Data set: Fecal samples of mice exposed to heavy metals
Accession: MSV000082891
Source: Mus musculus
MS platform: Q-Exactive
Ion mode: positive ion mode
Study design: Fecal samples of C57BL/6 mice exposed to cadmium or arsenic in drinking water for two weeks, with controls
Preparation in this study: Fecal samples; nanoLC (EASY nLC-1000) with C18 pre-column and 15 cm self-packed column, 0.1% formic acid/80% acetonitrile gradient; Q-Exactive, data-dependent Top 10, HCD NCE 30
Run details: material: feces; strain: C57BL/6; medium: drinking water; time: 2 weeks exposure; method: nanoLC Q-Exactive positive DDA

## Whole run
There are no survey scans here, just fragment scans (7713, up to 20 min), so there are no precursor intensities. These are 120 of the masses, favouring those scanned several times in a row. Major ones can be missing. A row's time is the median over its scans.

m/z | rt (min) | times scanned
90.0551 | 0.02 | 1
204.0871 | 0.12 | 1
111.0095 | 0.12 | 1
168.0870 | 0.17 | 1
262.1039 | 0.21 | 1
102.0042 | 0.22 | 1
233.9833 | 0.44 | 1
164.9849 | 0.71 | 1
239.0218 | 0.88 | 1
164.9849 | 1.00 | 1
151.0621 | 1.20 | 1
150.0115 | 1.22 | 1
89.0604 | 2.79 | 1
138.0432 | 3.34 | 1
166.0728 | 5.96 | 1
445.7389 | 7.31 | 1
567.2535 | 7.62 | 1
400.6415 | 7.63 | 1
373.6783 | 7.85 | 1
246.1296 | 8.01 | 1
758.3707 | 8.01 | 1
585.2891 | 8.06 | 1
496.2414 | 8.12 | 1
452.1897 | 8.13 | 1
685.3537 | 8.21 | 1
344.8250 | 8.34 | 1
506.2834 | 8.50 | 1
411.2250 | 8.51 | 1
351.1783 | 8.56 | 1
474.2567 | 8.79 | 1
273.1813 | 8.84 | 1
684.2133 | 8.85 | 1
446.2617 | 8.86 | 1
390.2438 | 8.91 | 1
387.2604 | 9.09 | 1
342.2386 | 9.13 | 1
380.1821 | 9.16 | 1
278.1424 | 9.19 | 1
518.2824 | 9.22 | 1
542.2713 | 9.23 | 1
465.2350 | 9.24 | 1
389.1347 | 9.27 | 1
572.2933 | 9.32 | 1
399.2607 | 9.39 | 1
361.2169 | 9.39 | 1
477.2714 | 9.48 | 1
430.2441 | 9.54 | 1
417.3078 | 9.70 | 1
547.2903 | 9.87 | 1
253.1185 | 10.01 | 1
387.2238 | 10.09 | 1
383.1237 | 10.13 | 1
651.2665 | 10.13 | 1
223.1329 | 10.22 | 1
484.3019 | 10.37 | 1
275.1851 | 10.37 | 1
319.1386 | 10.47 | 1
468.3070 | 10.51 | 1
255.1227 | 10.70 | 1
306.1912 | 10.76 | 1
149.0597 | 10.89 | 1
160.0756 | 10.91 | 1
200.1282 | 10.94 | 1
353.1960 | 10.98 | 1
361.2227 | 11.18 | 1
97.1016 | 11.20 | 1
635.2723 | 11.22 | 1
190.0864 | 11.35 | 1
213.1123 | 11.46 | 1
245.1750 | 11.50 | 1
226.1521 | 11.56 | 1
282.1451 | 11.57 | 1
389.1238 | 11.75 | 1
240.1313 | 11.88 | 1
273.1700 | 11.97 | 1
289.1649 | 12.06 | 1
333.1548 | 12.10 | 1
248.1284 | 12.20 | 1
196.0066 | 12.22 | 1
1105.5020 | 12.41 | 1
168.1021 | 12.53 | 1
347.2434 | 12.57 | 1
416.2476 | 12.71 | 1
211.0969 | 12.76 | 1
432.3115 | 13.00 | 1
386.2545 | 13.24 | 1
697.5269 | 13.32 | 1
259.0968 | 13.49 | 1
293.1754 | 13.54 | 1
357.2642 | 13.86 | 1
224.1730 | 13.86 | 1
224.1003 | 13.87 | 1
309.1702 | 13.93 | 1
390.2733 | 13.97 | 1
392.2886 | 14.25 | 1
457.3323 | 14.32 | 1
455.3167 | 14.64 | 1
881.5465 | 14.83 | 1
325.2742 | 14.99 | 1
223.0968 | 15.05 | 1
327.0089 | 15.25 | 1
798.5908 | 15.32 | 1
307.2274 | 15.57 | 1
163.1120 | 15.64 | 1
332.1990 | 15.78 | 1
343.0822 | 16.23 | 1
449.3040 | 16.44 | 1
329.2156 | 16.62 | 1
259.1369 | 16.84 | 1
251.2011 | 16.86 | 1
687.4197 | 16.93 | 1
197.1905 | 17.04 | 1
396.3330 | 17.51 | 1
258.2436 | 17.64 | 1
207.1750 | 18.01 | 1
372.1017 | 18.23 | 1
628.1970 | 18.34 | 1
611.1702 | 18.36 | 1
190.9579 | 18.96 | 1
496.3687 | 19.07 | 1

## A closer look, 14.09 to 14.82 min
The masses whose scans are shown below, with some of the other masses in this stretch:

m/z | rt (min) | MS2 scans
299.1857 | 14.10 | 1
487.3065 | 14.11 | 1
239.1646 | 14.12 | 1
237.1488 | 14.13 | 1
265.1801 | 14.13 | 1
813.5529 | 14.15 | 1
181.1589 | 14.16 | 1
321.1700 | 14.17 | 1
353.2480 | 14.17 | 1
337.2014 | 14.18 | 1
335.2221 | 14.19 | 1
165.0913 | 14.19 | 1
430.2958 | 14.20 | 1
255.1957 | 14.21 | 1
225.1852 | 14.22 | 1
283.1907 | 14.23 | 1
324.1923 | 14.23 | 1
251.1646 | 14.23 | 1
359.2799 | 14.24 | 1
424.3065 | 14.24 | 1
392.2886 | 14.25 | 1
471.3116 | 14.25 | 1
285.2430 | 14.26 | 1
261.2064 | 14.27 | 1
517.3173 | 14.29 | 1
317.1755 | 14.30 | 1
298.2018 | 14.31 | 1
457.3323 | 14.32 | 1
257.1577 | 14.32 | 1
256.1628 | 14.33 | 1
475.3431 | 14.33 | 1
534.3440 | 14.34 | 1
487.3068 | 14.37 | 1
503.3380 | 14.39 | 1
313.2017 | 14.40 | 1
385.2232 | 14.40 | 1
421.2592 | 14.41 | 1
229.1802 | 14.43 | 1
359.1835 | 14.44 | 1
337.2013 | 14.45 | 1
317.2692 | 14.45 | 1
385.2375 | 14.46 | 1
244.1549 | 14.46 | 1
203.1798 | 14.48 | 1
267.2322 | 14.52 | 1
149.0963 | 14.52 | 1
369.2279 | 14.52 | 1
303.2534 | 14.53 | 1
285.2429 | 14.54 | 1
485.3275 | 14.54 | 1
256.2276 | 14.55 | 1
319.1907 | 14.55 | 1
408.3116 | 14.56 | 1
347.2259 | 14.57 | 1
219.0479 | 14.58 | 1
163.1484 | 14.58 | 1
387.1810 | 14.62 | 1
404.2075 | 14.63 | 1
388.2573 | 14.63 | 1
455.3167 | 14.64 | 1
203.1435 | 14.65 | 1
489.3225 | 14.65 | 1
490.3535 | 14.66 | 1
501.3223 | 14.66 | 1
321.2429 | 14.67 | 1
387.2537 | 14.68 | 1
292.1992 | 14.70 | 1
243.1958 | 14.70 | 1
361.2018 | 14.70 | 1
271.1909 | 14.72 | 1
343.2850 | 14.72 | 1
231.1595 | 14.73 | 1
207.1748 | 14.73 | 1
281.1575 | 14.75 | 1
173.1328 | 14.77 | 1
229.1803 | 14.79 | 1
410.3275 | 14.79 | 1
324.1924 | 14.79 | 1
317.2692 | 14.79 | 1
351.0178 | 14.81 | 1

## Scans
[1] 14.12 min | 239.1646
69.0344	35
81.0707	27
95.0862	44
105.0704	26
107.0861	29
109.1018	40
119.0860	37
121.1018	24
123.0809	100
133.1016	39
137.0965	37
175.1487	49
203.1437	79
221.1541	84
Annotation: Level 3: related to the [M+H-H2O]+ ion of 5-hydroxyculmorin, CC1(C)C(O)CCC2(C)C3C(O)CC2(C)C(O)C31, with +O -CH2 (+1.9793 Da). That gives C14H23O3+. The scaffold is a hypothesis.
Peaks: 69.0344: C4H5O+ loss of C10H18O2; 81.0707: C6H9+ loss of C8H14O3; 95.0862: C7H11+ loss of C7H12O3; 105.0704: C8H9+ loss of C6H14O3; 107.0861: C8H11+ loss of C6H12O3; 109.1018: C8H13+ loss of C6H10O3; 119.0860: C9H11+ loss of C5H12O3; 121.1018: C9H13+ loss of C5H10O3; 123.0809: C8H11O+ loss of C6H12O2; 133.1016: C10H13+ loss of C4H10O3; 137.0965: C9H13O+ loss of C5H10O2; 175.1487: C13H19+ loss of CH2O2 + H2O; 203.1437: C14H19O+ loss of 2 H2O; 221.1541: C14H21O2+ loss of H2O

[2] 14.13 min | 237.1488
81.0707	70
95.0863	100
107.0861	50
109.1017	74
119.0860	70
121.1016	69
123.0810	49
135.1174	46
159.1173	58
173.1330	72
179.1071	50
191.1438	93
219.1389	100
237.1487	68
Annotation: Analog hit: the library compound | CC1=C(CCC(C)CC(=O)O)C2(C)CCCC(C)(C)C2C(=O)C1 | [M+H]+ | delta -84.0939 | -C6H12. Likely C14H20O3, observed as [M+H]+. Treat the relationship as a lead only.
Peaks: 81.0707: C6H9+ loss of C8H12O3; 95.0863: C7H11+ loss of C7H10O3; 107.0861: C8H11+ loss of C6H10O3; 109.1017: C8H13+ loss of C6H8O3; 119.0860: C9H11+ loss of C5H10O3; 121.1016: C9H13+ loss of C5H8O3; 123.0810: C8H11O+ loss of C6H10O2; 135.1174: C10H15+ loss of C4H6O3; 159.1173: C12H15+ loss of C2H6O3; 173.1330: C13H17+ loss of CH2O2 + H2O; 179.1071: C11H15O2+ loss of C3H6O; 191.1438: C13H19O+ loss of CH2O2; 219.1389: C14H19O2+ loss of H2O; 237.1487: C14H21O3+ precursor

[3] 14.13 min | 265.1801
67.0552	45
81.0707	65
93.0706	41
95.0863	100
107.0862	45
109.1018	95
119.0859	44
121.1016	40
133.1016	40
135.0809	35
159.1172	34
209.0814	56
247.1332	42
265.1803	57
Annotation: Ion formula C16H25O3+; adduct and structure open. Estimated probability 1.00.
Peaks: 67.0552: C5H7+ loss of C11H18O3; 81.0707: C6H9+ loss of C10H16O3; 93.0706: C7H9+ loss of C9H16O3; 95.0863: C7H11+ loss of C9H14O3; 107.0862: C8H11+ loss of C8H14O3; 109.1018: C8H13+ loss of C8H12O3; 119.0859: C9H11+ loss of C7H14O3; 121.1016: C9H13+ loss of C7H12O3; 133.1016: C10H13+ loss of C6H12O3; 135.0809: C9H11O+ loss of C7H14O2; 159.1172: C12H15+ loss of C4H10O3; 265.1803: C16H25O3+ precursor

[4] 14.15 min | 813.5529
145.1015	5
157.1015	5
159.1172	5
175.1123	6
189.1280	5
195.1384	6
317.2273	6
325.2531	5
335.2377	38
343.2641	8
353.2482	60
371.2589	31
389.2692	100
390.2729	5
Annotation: Ion formula C48H77O10+; adduct and structure open. Estimated probability 0.92. Class: Steroids and steroid derivatives.
Peaks: 145.1015: C11H13+; 157.1015: C12H13+; 159.1172: C12H15+; 175.1123: C12H15O+; 189.1280: C13H17O+; 195.1384: C12H19O2+; 317.2273: C24H29+; 325.2531: C23H33O+; 335.2377: C24H31O+; 343.2641: C23H35O2+; 353.2482: C24H33O2+; 371.2589: C24H35O3+; 389.2692: C24H37O4+

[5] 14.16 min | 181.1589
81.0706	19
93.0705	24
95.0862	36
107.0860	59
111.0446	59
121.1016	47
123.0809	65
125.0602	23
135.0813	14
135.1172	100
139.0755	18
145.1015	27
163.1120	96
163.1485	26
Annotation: Ion formula C12H21O+; adduct and structure open. Estimated probability 1.00.
Peaks: 81.0706: C6H9+ loss of C6H12O; 93.0705: C7H9+ loss of C5H12O; 95.0862: C7H11+ loss of C5H10O; 107.0860: C8H11+ loss of C4H10O; 121.1016: C9H13+ loss of C3H8O; 123.0809: C8H11O+ loss of C4H10; 135.1172: C10H15+ loss of C2H6O; 163.1485: C12H19+ loss of H2O

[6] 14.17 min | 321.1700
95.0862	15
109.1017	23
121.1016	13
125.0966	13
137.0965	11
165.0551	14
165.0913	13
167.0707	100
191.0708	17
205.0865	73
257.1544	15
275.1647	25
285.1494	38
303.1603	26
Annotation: Ion formula C18H25O5+; adduct and structure open. Estimated probability 0.93.
Peaks: 95.0862: C7H11+; 109.1017: C8H13+; 121.1016: C9H13+; 125.0966: C8H13O+ loss of C10H12O4; 137.0965: C9H13O+ loss of C9H12O4; 165.0551: C9H9O3+ loss of C9H16O2; 165.0913: C10H13O2+ loss of C8H12O3; 167.0707: C9H11O3+ loss of C9H14O2; 191.0708: C11H11O3+ loss of C7H14O2; 205.0865: C12H13O3+ loss of C6H12O2; 257.1544: C17H21O2+ loss of CH2O2 + H2O; 275.1647: C17H23O3+ loss of CH2O2; 285.1494: C18H21O3+ loss of 2 H2O; 303.1603: C18H23O4+ loss of H2O

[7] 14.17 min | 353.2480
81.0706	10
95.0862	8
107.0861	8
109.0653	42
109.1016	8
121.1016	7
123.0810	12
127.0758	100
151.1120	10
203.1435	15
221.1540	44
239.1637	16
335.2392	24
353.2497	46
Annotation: Ion formula C24H33O2+; adduct and structure open. Possibly formed in the source. Estimated probability 0.98.
Peaks: 81.0706: C6H9+; 95.0862: C7H11+; 107.0861: C8H11+; 109.0653: C7H9O+; 109.1016: C8H13+; 121.1016: C9H13+; 123.0810: C8H11O+; 127.0758: C7H11O2+; 151.1120: C10H15O+; 203.1435: C14H19O+ loss of C10H14O; 221.1540: C14H21O2+ loss of C10H12; 335.2392: C24H31O+ loss of H2O; 353.2497: C24H33O2+ precursor

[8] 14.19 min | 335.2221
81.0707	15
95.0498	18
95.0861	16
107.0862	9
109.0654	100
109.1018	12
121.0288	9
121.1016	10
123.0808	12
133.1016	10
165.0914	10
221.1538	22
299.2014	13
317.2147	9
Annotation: Likely formula C20H30O4 ([M+H]+, ion C20H31O4+). Estimated probability 0.84.
Peaks: 81.0707: C6H9+; 95.0498: C6H7O+; 95.0861: C7H11+; 107.0862: C8H11+; 109.0654: C7H9O+; 109.1018: C8H13+; 121.0288: C7H5O2+; 121.1016: C9H13+; 123.0808: C8H11O+; 133.1016: C10H13+; 165.0914: C10H13O2+ loss of C10H18O2; 221.1538: C14H21O2+ loss of C6H10O2; 299.2014: C20H27O2+ loss of 2 H2O

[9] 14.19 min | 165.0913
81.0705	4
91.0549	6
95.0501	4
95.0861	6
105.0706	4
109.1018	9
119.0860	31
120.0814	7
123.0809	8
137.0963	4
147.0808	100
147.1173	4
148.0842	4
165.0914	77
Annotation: Ion formula C10H13O2+; adduct and structure open. Estimated probability 1.00.
Peaks: 81.0705: C6H9+ loss of C4H4O2; 91.0549: C7H7+ loss of C3H6O2; 95.0861: C7H11+ loss of C3H2O2; 109.1018: C8H13+ loss of C2O2; 119.0860: C9H11+ loss of CH2O2; 123.0809: C8H11O+ loss of C2H2O; 137.0963: C9H13O+ loss of CO; 147.0808: C10H11O+ loss of H2O; 165.0914: C10H13O2+ precursor

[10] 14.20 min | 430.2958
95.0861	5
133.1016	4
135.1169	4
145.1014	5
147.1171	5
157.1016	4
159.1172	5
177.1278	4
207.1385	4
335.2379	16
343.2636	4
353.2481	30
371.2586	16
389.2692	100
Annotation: Tentative composition C26H40NO4+. Another ion of the same compound would help confirm this. Estimated probability 0.66.
Peaks: 95.0861: C7H11+; 145.1014: C11H13+; 147.1171: C11H15+; 159.1172: C12H15+; 335.2379: C24H31O+; 353.2481: C24H33O2+ loss of C2H7NO2; 371.2586: C24H35O3+ loss of C2H5NO; 389.2692: C24H37O4+ loss of C2H3N

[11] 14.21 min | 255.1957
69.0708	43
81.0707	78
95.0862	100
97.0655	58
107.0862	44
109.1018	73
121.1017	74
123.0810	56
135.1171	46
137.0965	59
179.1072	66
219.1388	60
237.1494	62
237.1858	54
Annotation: Likely formula C15H26O3 ([M+H]+, ion C15H27O3+). Estimated probability 0.91.
Peaks: 69.0708: C5H9+ loss of C10H18O3; 81.0707: C6H9+ loss of C9H18O3; 95.0862: C7H11+ loss of C8H16O3; 97.0655: C6H9O+ loss of C9H18O2; 107.0862: C8H11+ loss of C7H16O3; 109.1018: C8H13+ loss of C7H14O3; 121.1017: C9H13+ loss of C6H14O3; 123.0810: C8H11O+ loss of C7H16O2; 135.1171: C10H15+ loss of C5H12O3; 137.0965: C9H13O+ loss of C6H14O2; 237.1858: C15H25O2+ loss of H2O

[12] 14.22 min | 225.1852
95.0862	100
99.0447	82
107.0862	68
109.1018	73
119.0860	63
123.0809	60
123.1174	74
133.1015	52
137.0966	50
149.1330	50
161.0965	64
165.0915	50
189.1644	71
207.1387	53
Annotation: Ion formula C14H25O2+; adduct and structure open. Estimated probability 1.00.
Peaks: 95.0862: C7H11+ loss of C7H14O2; 99.0447: C5H7O2+ loss of C9H18; 107.0862: C8H11+ loss of C6H14O2; 109.1018: C8H13+ loss of C6H12O2; 119.0860: C9H11+; 123.0809: C8H11O+ loss of C6H14O; 123.1174: C9H15+ loss of C5H10O2; 137.0966: C9H13O+ loss of C5H12O; 149.1330: C11H17+ loss of C3H8O2; 189.1644: C14H21+ loss of 2 H2O

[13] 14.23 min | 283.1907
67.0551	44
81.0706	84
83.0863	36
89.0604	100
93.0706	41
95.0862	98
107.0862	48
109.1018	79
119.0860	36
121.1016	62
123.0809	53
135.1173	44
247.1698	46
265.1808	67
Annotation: Likely formula C16H26O4 ([M+H]+, ion C16H27O4+). Estimated probability 0.81.
Peaks: 67.0551: C5H7+; 81.0706: C6H9+; 83.0863: C6H11+; 93.0706: C7H9+ loss of C9H18O4; 95.0862: C7H11+ loss of C9H16O4; 107.0862: C8H11+ loss of C8H16O4; 109.1018: C8H13+ loss of C8H14O4; 119.0860: C9H11+ loss of C7H16O4; 121.1016: C9H13+ loss of C7H14O4; 123.0809: C8H11O+ loss of C8H16O3; 135.1173: C10H15+ loss of C6H12O4; 247.1698: C16H23O2+ loss of 2 H2O; 265.1808: C16H25O3+ loss of H2O

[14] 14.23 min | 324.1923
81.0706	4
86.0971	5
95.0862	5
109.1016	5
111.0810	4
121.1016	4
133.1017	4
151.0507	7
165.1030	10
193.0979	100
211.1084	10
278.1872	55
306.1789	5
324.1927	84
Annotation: Likely formula C16H25N3O4 ([M+H]+, ion C16H26N3O4+). Estimated probability 0.95. Class: Carboxylic acids and derivatives.
Peaks: 81.0706: C6H9+; 86.0971: C5H12N+; 95.0862: C7H11+; 109.1016: C8H13+; 111.0810: C7H11O+; 151.0507: C7H7N2O2+ loss of C9H19NO2; 165.1030: C9H13N2O+ loss of C7H13NO3; 193.0979: C10H13N2O2+ loss of C6H13NO2; 211.1084: C10H15N2O3+ loss of C6H11NO; 278.1872: C15H24N3O2+ loss of CH2O2; 324.1927: C16H26N3O4+ precursor

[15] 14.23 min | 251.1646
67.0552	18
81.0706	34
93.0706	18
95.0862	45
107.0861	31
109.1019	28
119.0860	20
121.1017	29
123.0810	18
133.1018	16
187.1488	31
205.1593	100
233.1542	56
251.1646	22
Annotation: Ion formula C15H23O3+; adduct and structure open. Estimated probability 1.00.
Peaks: 67.0552: C5H7+ loss of C10H16O3; 81.0706: C6H9+ loss of C9H14O3; 93.0706: C7H9+ loss of C8H14O3; 95.0862: C7H11+ loss of C8H12O3; 107.0861: C8H11+ loss of C7H12O3; 109.1019: C8H13+ loss of C7H10O3; 119.0860: C9H11+ loss of C6H12O3; 121.1017: C9H13+ loss of C6H10O3; 123.0810: C8H11O+ loss of C7H12O2; 133.1018: C10H13+ loss of C5H10O3; 187.1488: C14H19+ loss of CH2O2 + H2O; 205.1593: C14H21O+ loss of CH2O2; 233.1542: C15H21O2+ loss of H2O; 251.1646: C15H23O3+ precursor

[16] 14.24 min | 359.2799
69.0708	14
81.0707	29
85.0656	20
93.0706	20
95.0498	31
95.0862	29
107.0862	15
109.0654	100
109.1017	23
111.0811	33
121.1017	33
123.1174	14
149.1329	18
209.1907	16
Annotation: Ion formula C20H39O5+; adduct and structure open. Estimated probability 1.00.
Peaks: 69.0708: C5H9+; 81.0707: C6H9+; 85.0656: C5H9O+; 93.0706: C7H9+; 95.0498: C6H7O+; 95.0862: C7H11+; 107.0862: C8H11+; 109.0654: C7H9O+; 109.1017: C8H13+; 111.0811: C7H11O+; 121.1017: C9H13+; 123.1174: C9H15+; 149.1329: C11H17+; 209.1907: C14H25O+ loss of C6H14O4

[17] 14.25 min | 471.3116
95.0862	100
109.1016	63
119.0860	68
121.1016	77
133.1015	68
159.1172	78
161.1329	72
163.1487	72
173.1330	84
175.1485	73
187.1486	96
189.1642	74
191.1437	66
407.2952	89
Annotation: Ion formula C29H43O5+; adduct and structure open. Estimated probability 1.00.
Peaks: 95.0862: C7H11+; 109.1016: C8H13+; 119.0860: C9H11+; 121.1016: C9H13+; 133.1015: C10H13+; 159.1172: C12H15+; 161.1329: C12H17+; 163.1487: C12H19+; 173.1330: C13H17+; 175.1485: C13H19+; 187.1486: C14H19+; 189.1642: C14H21+; 191.1437: C13H19O+; 407.2952: C28H39O2+ loss of CH2O2 + H2O

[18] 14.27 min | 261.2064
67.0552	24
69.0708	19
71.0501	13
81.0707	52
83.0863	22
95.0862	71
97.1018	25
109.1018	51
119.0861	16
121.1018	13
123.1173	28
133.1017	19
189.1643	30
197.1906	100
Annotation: Likely formula C14H28O4 ([M+H]+, ion C14H29O4+). Estimated probability 0.99.
Peaks: 67.0552: C5H7+; 69.0708: C5H9+ loss of C9H20O4; 71.0501: C4H7O+ loss of C10H22O3; 81.0707: C6H9+; 83.0863: C6H11+ loss of C8H18O4; 95.0862: C7H11+; 97.1018: C7H13+ loss of C7H16O4; 109.1018: C8H13+; 119.0861: C9H11+; 121.1018: C9H13+; 123.1173: C9H15+; 133.1017: C10H13+; 189.1643: C14H21+; 197.1906: C13H25O+ loss of CH2O2 + H2O
Possible structures for C14H28O4 [M+H]+ (probability): 2,14-dihydroxytetradecanoic acid, O=C(O)C(O)CCCCCCCCCCCCO: 43%; something else: 57%

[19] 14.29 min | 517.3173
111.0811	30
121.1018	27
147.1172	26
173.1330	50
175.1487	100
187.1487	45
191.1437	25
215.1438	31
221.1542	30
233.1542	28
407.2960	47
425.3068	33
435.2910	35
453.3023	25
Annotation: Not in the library, but it fragments like ilexgeninA (CC1CCC2(C(=O)O)CCC3(C)C(=CCC4C5(C)CCC(O)C(C)(C(=O)O)C5CCC43C)C2C1(C)O) offset by +13.9793 = +O -H2. Ion C30H45O7+, neutral C30H44O7. The formula is firmer than the structure.
Peaks: 121.1018: C9H13+; 147.1172: C11H15+; 173.1330: C13H17+; 175.1487: C13H19+; 187.1487: C14H19+; 191.1437: C13H19O+; 215.1438: C15H19O+; 221.1542: C14H21O2+; 233.1542: C15H21O2+; 407.2960: C28H39O2+ loss of C2H6O5; 435.2910: C29H39O3+; 453.3023: C29H41O4+ loss of CH2O2 + H2O

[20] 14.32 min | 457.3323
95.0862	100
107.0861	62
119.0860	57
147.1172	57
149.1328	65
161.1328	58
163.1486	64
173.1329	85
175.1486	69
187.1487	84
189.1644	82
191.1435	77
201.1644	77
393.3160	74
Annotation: Level 3: related to the [M+H-H2O]+ ion of Asiatic Acid, CC1CCC2(C(=O)O)CCC3(C)C(=CCC4C5(C)CC(O)C(O)C(C)(CO)C5CCC43C)C2C1C, with -CH2 (-14.0157 Da). That gives C29H45O4+. The formula is firmer than the structure.
Peaks: 95.0862: C7H11+; 107.0861: C8H11+; 119.0860: C9H11+; 147.1172: C11H15+; 149.1328: C11H17+; 161.1328: C12H17+; 163.1486: C12H19+; 173.1329: C13H17+; 175.1486: C13H19+; 187.1487: C14H19+; 189.1644: C14H21+; 191.1435: C13H19O+; 201.1644: C15H21+; 393.3160: C28H41O+ loss of CH2O2 + H2O

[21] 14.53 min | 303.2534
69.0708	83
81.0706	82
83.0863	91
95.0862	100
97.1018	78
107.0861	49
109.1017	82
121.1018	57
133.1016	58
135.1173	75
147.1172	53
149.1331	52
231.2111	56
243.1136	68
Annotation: Likely formula C17H34O4 ([M+H]+, ion C17H35O4+). Estimated probability 0.94.
Peaks: 69.0708: C5H9+; 81.0706: C6H9+; 83.0863: C6H11+; 95.0862: C7H11+; 97.1018: C7H13+; 107.0861: C8H11+; 109.1017: C8H13+; 121.1018: C9H13+; 133.1016: C10H13+; 135.1173: C10H15+; 147.1172: C11H15+; 149.1331: C11H17+; 231.2111: C17H27+

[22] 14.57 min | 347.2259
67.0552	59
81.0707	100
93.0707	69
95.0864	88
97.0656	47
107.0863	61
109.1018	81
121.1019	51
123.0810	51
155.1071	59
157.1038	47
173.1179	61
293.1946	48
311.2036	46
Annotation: Ion C18H35O4S+; neutral C18H34O4S, RDBE 2; structure open.
Peaks: 67.0552: C5H7+; 81.0707: C6H9+; 93.0707: C7H9+; 95.0864: C7H11+; 97.0656: C6H9O+; 107.0863: C8H11+; 109.1018: C8H13+; 121.1019: C9H13+; 123.0810: C8H11O+; 155.1071: C9H15O2+ loss of C9H20O2S; 173.1179: C9H17O3+ loss of C9H18OS; 293.1946: C18H29OS+ loss of 3 H2O

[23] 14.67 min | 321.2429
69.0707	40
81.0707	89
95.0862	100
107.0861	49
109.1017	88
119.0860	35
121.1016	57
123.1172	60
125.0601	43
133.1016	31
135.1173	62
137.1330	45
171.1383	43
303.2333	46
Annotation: Ion formula C20H33O3+; adduct and structure open. Estimated probability 1.00. Class: Prenol lipids.
Peaks: 69.0707: C5H9+; 81.0707: C6H9+; 95.0862: C7H11+; 107.0861: C8H11+; 109.1017: C8H13+; 119.0860: C9H11+; 121.1016: C9H13+; 123.1172: C9H15+ loss of C11H18O3; 125.0601: C7H9O2+ loss of C13H24O; 133.1016: C10H13+ loss of C10H20O3; 135.1173: C10H15+ loss of C10H18O3; 137.1330: C10H17+ loss of C10H16O3; 171.1383: C10H19O2+ loss of C10H14O; 303.2333: C20H31O2+ loss of H2O

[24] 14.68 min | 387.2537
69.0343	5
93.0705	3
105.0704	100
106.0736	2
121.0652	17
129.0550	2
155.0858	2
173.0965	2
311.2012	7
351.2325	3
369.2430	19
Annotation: Ion formula C24H35O4+; adduct and structure open. Estimated probability 0.99.
Peaks: 69.0343: C4H5O+; 105.0704: C8H9+; 121.0652: C8H9O+; 311.2012: C21H27O2+ loss of C3H8O2; 369.2430: C24H33O3+ loss of H2O

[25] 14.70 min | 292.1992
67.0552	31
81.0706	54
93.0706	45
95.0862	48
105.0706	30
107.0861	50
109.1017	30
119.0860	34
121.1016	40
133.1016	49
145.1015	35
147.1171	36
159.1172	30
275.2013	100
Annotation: Small ions: 121.1016 C9H13+, 109.1017 C8H13+, 107.0861 C8H11+, 95.0862 C7H11+, 93.0706 C7H9+, 81.0706 C6H9+, 67.0552 C5H7+.

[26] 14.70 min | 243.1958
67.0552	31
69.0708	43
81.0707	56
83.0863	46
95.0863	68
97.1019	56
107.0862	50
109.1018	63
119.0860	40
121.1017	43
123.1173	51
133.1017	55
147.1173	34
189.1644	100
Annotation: Ion formula C14H27O3+; adduct and structure open. Estimated probability 1.00.
Peaks: 67.0552: C5H7+ loss of C9H20O3; 69.0708: C5H9+ loss of C9H18O3; 81.0707: C6H9+ loss of C8H18O3; 83.0863: C6H11+ loss of C8H16O3; 95.0863: C7H11+ loss of C7H16O3; 97.1019: C7H13+ loss of C7H14O3; 107.0862: C8H11+; 109.1018: C8H13+ loss of C6H14O3; 119.0860: C9H11+; 121.1017: C9H13+; 123.1173: C9H15+ loss of C5H12O3; 133.1017: C10H13+; 147.1173: C11H15+; 189.1644: C14H21+ loss of 3 H2O

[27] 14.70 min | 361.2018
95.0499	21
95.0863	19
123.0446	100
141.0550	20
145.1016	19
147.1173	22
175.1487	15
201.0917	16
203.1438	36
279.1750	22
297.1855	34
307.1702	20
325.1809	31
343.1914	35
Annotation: Ion formula C21H29O5+; adduct and structure open. Estimated probability 1.00. Class: Prenol lipids.
Peaks: 95.0499: C6H7O+; 95.0863: C7H11+; 123.0446: C7H7O2+; 141.0550: C7H9O3+; 145.1016: C11H13+; 147.1173: C11H15+; 175.1487: C13H19+ loss of C8H10O5; 201.0917: C13H13O2+ loss of C8H16O3; 203.1438: C14H19O+ loss of C7H10O4; 279.1750: C20H23O+; 297.1855: C20H25O2+ loss of CH2O2 + H2O; 307.1702: C21H23O2+ loss of 3 H2O; 325.1809: C21H25O3+ loss of 2 H2O; 343.1914: C21H27O4+ loss of H2O

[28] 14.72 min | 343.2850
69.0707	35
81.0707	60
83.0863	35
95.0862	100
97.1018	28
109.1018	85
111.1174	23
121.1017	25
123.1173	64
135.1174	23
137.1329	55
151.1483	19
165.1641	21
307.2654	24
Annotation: Likely formula C20H38O4 ([M+H]+, ion C20H39O4+). Estimated probability 0.74.
Peaks: 69.0707: C5H9+; 81.0707: C6H9+; 83.0863: C6H11+; 95.0862: C7H11+; 97.1018: C7H13+; 109.1018: C8H13+; 111.1174: C8H15+; 121.1017: C9H13+; 123.1173: C9H15+; 135.1174: C10H15+; 137.1329: C10H17+; 151.1483: C11H19+ loss of C9H20O4; 165.1641: C12H21+ loss of C8H18O4; 307.2654: C20H35O2+ loss of 2 H2O

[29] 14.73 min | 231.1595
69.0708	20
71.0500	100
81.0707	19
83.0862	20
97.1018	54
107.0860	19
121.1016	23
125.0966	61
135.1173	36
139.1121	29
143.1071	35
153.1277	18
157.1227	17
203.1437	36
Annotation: Likely formula C12H22O4 ([M+H]+, ion C12H23O4+). Estimated probability 0.98.
Peaks: 69.0708: C5H9+ loss of C7H14O4; 71.0500: C4H7O+ loss of C8H16O3; 81.0707: C6H9+ loss of C6H14O4; 83.0862: C6H11+ loss of C6H12O4; 97.1018: C7H13+ loss of C5H10O4; 107.0860: C8H11+; 121.1016: C9H13+; 125.0966: C8H13O+ loss of C4H10O3; 135.1173: C10H15+; 139.1121: C9H15O+ loss of C3H8O3; 143.1071: C8H15O2+ loss of C4H8O2; 153.1277: C10H17O+ loss of C2H6O3; 157.1227: C9H17O2+ loss of C3H6O2

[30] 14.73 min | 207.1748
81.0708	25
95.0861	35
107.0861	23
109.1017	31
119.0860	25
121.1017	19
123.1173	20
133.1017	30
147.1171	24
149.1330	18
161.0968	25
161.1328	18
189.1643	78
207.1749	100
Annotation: Ion formula C14H23O+; adduct and structure open. Estimated probability 1.00.
Peaks: 81.0708: C6H9+ loss of C8H14O; 95.0861: C7H11+ loss of C7H12O; 107.0861: C8H11+ loss of C6H12O; 109.1017: C8H13+ loss of C6H10O; 119.0860: C9H11+ loss of C5H12O; 121.1017: C9H13+ loss of C5H10O; 123.1173: C9H15+ loss of C5H8O; 133.1017: C10H13+ loss of C4H10O; 147.1171: C11H15+ loss of C3H8O; 149.1330: C11H17+ loss of C3H6O; 161.1328: C12H17+ loss of C2H6O; 189.1643: C14H21+ loss of H2O; 207.1749: C14H23O+ precursor

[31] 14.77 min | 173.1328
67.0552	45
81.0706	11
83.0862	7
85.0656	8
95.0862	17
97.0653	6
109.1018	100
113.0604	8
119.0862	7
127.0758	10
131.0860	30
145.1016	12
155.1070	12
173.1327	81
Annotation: Ion formula C13H17+; adduct and structure open. Estimated probability 0.99.
Peaks: 67.0552: C5H7+ loss of C8H10; 81.0706: C6H9+ loss of C7H8; 83.0862: C6H11+ loss of C7H6; 95.0862: C7H11+ loss of C6H6; 109.1018: C8H13+ loss of C5H4; 119.0862: C9H11+ loss of C4H6; 131.0860: C10H11+ loss of C3H6; 145.1016: C11H13+ loss of C2H4; 173.1327: C13H17+ precursor

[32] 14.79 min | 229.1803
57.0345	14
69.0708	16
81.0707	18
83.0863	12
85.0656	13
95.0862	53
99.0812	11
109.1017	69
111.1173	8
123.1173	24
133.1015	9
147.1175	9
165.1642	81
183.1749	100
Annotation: Likely formula C13H24O3 ([M+H]+, ion C13H25O3+). Estimated probability 0.85.
Peaks: 57.0345: C3H5O+ loss of C10H20O2; 69.0708: C5H9+ loss of C8H16O3; 81.0707: C6H9+ loss of C7H16O3; 83.0863: C6H11+ loss of C7H14O3; 85.0656: C5H9O+ loss of C8H16O2; 95.0862: C7H11+ loss of C6H14O3; 99.0812: C6H11O+ loss of C7H14O2; 109.1017: C8H13+ loss of C5H12O3; 111.1173: C8H15+ loss of C5H10O3; 123.1173: C9H15+ loss of C4H10O3; 133.1015: C10H13+; 147.1175: C11H15+; 165.1642: C12H21+ loss of CH2O2 + H2O; 183.1749: C12H23O+ loss of CH2O2
Possible structures for C13H24O3 [M+H]+ (probability): 12-keto tridecanoic acid, CC(=O)CCCCCCCCCCC(=O)O: 15%; something else: 85%

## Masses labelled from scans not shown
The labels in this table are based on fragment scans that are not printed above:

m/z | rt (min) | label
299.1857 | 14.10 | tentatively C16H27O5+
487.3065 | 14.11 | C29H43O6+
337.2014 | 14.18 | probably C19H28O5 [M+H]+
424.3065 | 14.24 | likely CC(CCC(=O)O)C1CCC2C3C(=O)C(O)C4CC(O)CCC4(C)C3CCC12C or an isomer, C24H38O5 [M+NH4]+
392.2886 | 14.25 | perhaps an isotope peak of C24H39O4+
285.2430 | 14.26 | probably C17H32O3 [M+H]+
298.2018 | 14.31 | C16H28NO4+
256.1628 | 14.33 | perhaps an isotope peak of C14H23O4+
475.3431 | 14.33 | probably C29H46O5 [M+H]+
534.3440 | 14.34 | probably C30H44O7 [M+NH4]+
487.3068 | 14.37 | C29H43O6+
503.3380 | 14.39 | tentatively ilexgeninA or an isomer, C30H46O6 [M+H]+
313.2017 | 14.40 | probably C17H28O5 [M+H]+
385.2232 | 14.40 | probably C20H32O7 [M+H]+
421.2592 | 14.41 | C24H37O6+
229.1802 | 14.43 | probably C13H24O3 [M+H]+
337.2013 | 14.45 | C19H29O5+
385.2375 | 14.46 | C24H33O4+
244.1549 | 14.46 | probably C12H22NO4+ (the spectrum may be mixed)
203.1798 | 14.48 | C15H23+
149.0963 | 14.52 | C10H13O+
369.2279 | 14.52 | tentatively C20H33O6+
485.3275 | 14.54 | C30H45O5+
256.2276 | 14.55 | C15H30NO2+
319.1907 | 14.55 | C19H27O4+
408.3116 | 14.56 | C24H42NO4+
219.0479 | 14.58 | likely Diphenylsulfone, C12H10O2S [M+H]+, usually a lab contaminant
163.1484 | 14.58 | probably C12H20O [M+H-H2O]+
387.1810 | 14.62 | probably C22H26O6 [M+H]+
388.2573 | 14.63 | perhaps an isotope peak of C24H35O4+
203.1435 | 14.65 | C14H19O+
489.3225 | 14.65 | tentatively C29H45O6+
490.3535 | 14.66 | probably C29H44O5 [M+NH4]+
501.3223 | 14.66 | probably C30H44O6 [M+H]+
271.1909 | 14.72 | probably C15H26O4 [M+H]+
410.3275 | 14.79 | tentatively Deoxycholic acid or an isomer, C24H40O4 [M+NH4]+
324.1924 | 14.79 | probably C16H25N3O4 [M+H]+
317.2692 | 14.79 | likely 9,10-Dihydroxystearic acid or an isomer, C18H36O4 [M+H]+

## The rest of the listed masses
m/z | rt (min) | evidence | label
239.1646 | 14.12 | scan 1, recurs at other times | C14H23O3+ (perhaps background, or a peak's tail)
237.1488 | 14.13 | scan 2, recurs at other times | probably C14H20O3 [M+H]+ (perhaps background, or a peak's tail)
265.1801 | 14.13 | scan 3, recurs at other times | C16H25O3+ (perhaps background, or a peak's tail)
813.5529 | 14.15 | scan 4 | C48H77O10+
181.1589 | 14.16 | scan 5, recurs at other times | C12H21O+ (perhaps background, or a peak's tail)
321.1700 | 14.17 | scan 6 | C18H25O5+
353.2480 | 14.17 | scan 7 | C24H33O2+
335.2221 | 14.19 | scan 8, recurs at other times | probably C20H30O4 [M+H]+ (perhaps background, or a peak's tail)
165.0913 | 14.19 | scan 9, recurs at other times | C10H13O2+ (perhaps background, or a peak's tail)
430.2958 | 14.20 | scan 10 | tentatively C26H40NO4+
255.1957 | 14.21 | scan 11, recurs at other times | probably C15H26O3 [M+H]+ (perhaps background, or a peak's tail)
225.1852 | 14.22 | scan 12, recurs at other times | C14H25O2+ (perhaps background, or a peak's tail)
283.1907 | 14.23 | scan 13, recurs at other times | probably C16H26O4 [M+H]+ (perhaps background, or a peak's tail)
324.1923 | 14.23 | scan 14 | probably C16H25N3O4 [M+H]+
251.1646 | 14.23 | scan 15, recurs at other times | C15H23O3+ (perhaps background, or a peak's tail)
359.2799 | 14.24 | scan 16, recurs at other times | C20H39O5+ (perhaps background, or a peak's tail)
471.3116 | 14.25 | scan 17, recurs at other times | C29H43O5+ (perhaps background, or a peak's tail)
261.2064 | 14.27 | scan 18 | probably C14H28O4 [M+H]+
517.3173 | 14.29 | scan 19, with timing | probably [M+H]+ of the molecule that gives 534.3440 (C30H44O7)
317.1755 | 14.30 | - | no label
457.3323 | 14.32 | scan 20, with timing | probably [M+H-H2O]+ of the molecule that gives 475.3431 (C29H46O5)
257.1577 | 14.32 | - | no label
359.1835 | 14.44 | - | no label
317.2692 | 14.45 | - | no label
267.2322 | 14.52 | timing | probably [M+H-2H2O]+ of the molecule that gives 303.2534 (C17H34O4)
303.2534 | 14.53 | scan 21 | probably C17H34O4 [M+H]+
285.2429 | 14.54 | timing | probably [M+H-H2O]+ of the molecule that gives 303.2534 (C17H34O4)
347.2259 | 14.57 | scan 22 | C18H35O4S+
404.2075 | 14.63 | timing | probably [M+NH4]+ of the molecule that gives 387.1810 (C22H26O6)
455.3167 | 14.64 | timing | probably [M+H-H2O]+ of the molecule that gives 490.3535 (C29H44O5)
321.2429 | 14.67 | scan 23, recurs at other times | C20H33O3+ (perhaps background, or a peak's tail)
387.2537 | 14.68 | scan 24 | C24H35O4+
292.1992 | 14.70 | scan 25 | no label
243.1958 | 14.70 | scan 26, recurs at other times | C14H27O3+ (perhaps background, or a peak's tail)
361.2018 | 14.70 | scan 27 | C21H29O5+
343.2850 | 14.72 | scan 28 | probably C20H38O4 [M+H]+
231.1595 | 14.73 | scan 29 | probably C12H22O4 [M+H]+
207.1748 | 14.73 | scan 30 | C14H23O+
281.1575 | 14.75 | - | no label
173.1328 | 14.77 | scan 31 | C13H17+
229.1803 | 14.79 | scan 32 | probably C13H24O3 [M+H]+
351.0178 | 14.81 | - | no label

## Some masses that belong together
- At 14.33 min, 2 masses probably come from one molecule, C29H46O5: 475.3431 [M+H]+ and 457.3323 [M+H-H2O]+.
- At 14.34 min, 2 masses probably come from one molecule, C30H44O7: 534.3440 [M+NH4]+ and 517.3173 [M+H]+.
- At 14.53 min, 3 masses probably come from one molecule, C17H34O4: 303.2534 [M+H]+, 285.2429 [M+H-H2O]+ and 267.2322 [M+H-2H2O]+.
- At 14.62 min, 2 masses probably come from one molecule, C22H26O6: 387.1810 [M+H]+ and 404.2075 [M+NH4]+.
- At 14.66 min, 2 masses probably come from one molecule, C29H44O5: 490.3535 [M+NH4]+ and 455.3167 [M+H-H2O]+.